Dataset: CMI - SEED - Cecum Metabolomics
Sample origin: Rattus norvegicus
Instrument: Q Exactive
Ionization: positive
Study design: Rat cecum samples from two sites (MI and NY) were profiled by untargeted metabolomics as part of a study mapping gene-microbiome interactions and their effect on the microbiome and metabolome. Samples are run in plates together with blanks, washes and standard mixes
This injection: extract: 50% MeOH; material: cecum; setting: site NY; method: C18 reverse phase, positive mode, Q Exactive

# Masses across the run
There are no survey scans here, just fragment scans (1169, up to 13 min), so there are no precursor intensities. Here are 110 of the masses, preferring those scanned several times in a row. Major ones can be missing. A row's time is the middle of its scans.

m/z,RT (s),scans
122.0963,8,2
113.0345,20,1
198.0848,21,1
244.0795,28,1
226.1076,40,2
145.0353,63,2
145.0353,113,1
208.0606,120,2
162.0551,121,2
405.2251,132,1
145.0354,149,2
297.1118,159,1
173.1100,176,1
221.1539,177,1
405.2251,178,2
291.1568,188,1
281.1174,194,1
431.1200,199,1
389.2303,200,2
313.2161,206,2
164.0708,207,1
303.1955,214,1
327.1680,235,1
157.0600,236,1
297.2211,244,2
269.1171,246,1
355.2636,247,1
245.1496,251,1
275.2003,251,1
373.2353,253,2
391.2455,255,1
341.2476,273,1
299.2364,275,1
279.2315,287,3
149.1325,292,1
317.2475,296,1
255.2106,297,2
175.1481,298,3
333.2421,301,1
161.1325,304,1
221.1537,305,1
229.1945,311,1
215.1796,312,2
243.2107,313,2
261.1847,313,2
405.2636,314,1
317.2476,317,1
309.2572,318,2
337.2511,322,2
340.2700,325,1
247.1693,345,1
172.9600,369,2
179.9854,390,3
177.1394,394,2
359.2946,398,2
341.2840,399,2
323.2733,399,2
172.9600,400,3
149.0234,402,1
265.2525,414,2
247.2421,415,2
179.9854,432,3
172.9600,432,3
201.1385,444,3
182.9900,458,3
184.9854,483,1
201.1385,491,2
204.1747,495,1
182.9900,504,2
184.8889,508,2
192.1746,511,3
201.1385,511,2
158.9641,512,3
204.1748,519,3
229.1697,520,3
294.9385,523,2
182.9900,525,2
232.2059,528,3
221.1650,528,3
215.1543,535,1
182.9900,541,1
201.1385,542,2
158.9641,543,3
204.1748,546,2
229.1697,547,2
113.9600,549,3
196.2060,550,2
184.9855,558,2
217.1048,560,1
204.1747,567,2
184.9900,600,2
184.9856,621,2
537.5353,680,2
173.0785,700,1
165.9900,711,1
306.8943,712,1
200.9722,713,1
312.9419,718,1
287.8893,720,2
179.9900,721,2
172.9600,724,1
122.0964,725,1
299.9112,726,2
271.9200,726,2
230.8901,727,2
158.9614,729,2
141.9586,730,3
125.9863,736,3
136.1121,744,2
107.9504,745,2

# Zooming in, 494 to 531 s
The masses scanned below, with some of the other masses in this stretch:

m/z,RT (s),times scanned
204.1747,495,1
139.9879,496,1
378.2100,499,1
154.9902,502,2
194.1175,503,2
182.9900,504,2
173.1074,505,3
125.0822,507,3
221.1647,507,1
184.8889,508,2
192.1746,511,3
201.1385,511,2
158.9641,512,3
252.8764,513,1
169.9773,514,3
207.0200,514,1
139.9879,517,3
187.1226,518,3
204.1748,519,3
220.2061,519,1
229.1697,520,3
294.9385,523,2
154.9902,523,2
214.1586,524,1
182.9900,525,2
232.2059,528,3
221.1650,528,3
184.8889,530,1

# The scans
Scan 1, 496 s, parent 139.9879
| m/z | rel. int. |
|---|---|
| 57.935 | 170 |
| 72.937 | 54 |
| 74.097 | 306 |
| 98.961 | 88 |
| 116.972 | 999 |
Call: Likely inorganic or metal-containing ion. This scan alone may not settle the call. Estimated probability 0.78.

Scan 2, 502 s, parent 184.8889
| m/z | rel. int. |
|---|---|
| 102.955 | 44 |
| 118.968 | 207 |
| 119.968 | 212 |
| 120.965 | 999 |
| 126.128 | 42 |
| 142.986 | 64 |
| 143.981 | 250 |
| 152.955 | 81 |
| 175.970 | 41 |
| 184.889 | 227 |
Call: Likely inorganic or metal-containing ion. Estimated probability 0.80.

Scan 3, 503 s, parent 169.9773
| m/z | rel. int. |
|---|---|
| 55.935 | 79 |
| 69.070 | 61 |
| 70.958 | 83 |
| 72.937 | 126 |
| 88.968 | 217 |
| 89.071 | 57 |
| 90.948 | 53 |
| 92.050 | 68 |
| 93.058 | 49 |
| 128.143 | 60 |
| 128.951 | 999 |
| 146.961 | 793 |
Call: Likely inorganic or metal-containing ion. Estimated probability 0.80.

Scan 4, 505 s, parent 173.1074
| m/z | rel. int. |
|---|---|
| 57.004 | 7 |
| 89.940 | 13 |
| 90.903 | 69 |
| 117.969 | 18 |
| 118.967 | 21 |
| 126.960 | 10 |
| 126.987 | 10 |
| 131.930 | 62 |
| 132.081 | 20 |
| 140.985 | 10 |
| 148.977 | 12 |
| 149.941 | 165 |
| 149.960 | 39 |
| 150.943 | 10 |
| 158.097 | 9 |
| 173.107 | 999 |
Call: Likely inorganic or metal-containing ion. Estimated probability 0.80.

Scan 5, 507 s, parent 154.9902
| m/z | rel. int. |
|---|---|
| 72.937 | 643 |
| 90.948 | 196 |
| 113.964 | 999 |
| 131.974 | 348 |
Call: Likely inorganic or metal-containing ion. Estimated probability 0.80.

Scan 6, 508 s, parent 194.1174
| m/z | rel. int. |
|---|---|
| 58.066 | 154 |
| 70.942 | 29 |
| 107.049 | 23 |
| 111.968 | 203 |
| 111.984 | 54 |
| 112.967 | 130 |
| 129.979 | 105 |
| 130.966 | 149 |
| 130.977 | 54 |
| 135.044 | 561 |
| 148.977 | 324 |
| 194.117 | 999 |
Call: C11H16NO2+; most likely C11H16NO2 as [M]+. No structure assigned.

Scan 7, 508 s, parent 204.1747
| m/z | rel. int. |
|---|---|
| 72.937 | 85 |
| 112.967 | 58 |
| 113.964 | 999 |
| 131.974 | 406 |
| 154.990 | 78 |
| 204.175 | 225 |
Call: Ion formula probably C14H22N+. The call may need more than this one scan. Some main peaks are unassigned, so the spectrum may be mixed.

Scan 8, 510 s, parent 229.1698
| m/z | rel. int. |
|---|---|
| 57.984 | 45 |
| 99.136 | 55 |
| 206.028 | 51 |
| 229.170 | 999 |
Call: Ion formula probably C15H21N2+. This scan alone may not settle the call.

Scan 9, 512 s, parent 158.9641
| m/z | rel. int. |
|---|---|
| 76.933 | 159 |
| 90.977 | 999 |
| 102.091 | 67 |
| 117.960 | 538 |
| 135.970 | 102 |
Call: Likely salt cluster ion. Estimated probability 0.80.

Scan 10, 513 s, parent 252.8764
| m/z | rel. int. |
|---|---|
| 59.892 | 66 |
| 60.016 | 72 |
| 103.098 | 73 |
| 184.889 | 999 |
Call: Likely inorganic or metal-containing ion. Estimated probability 0.65.

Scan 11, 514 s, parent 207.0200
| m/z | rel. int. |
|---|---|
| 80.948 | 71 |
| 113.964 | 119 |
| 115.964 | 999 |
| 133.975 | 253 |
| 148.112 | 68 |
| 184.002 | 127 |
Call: Likely inorganic or metal-containing ion. Estimated probability 0.80.

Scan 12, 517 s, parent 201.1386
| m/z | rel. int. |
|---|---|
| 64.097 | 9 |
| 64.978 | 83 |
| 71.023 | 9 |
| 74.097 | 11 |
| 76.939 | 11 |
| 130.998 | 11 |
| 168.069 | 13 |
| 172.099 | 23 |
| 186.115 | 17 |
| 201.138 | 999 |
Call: Ion formula probably C13H17N2+. This scan alone may not settle the call.

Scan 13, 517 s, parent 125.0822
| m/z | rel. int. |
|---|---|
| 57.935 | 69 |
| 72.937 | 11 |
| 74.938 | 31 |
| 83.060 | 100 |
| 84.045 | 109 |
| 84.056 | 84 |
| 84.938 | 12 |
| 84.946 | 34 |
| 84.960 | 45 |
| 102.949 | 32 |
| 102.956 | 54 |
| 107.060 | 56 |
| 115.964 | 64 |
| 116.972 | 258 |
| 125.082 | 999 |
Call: Small ions: 84.056 C3H6N3+, 84.045 C4H6NO+, 83.060 C4H7N2+. Commonly read as 84.045 (glutamate or glutamine fragment), though other structures fit.

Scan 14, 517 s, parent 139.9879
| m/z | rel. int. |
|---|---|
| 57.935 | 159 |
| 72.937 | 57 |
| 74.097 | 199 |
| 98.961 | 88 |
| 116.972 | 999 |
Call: Likely inorganic or metal-containing ion. Estimated probability 0.80.

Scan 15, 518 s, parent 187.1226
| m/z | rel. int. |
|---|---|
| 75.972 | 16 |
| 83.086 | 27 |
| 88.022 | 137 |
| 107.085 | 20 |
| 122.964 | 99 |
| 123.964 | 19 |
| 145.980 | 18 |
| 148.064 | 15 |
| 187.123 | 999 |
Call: Small ions: 107.085 C8H11+, 83.086 C6H11+.

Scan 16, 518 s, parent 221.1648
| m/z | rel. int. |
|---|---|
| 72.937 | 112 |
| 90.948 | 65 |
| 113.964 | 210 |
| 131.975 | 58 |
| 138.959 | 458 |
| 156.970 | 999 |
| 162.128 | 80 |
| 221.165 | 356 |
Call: Likely inorganic or metal-containing ion. Estimated probability 0.80.

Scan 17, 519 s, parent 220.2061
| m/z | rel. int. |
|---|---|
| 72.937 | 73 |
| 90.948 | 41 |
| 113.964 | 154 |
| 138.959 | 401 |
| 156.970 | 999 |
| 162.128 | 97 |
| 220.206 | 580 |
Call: Likely inorganic or metal-containing ion. Estimated probability 0.80.

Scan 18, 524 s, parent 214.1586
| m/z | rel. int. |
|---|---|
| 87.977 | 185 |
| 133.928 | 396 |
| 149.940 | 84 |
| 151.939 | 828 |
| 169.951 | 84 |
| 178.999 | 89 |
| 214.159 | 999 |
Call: Likely inorganic or metal-containing ion. Estimated probability 0.80.

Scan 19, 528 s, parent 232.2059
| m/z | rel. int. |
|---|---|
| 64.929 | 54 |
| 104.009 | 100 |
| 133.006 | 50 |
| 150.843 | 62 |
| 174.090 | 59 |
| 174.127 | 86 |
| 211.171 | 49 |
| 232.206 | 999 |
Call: Ion formula C16H26N+; adduct and structure open. This scan alone may not settle the call.

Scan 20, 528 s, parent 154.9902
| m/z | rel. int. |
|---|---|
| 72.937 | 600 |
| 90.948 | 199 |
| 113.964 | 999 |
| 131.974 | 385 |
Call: Likely inorganic or metal-containing ion. Estimated probability 0.80.

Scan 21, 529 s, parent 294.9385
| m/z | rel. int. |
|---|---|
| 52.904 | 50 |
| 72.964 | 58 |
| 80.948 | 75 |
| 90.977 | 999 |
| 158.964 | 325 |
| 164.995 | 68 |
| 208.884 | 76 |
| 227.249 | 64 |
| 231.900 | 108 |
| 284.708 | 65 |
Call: Likely salt cluster ion. Estimated probability 0.80.

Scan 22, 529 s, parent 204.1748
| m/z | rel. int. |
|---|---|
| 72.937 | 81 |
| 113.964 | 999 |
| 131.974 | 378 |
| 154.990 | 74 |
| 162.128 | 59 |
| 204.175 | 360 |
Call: Ion formula probably C14H22N+. The call may need more than this one scan. Some main peaks are unassigned, so the spectrum may be mixed.

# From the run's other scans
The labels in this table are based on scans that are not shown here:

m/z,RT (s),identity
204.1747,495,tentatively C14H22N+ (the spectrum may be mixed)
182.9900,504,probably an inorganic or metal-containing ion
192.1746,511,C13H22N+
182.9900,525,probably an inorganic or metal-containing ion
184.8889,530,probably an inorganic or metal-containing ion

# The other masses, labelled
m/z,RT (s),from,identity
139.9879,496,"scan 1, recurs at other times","probably an inorganic or metal-containing ion (perhaps background, or a peak's tail)"
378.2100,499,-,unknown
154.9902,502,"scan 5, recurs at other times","probably an inorganic or metal-containing ion (perhaps background, or a peak's tail)"
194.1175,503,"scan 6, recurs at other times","probably C11H16NO2 [M]+ (perhaps background, or a peak's tail)"
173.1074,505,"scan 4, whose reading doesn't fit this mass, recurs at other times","unknown (perhaps background, or a peak's tail)"
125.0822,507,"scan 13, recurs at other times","unknown (perhaps background, or a peak's tail)"
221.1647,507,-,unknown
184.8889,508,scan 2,probably an inorganic or metal-containing ion
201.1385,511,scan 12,tentatively C13H17N2+
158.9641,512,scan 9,probably a salt cluster ion
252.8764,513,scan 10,probably an inorganic or metal-containing ion
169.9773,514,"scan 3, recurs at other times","probably an inorganic or metal-containing ion (perhaps background, or a peak's tail)"
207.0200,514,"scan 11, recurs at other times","probably an inorganic or metal-containing ion (perhaps background, or a peak's tail)"
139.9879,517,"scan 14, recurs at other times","probably an inorganic or metal-containing ion (perhaps background, or a peak's tail)"
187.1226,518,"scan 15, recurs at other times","unknown (perhaps background, or a peak's tail)"
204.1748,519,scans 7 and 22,tentatively C14H22N+ (the spectrum may be mixed)
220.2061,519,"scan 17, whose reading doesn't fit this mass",unknown
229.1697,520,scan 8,tentatively C15H21N2+
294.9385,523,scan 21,probably a salt cluster ion
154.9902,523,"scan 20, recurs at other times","probably an inorganic or metal-containing ion (perhaps background, or a peak's tail)"
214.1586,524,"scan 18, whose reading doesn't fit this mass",unknown
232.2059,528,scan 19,probably C16H26N+
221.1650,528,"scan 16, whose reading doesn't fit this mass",unknown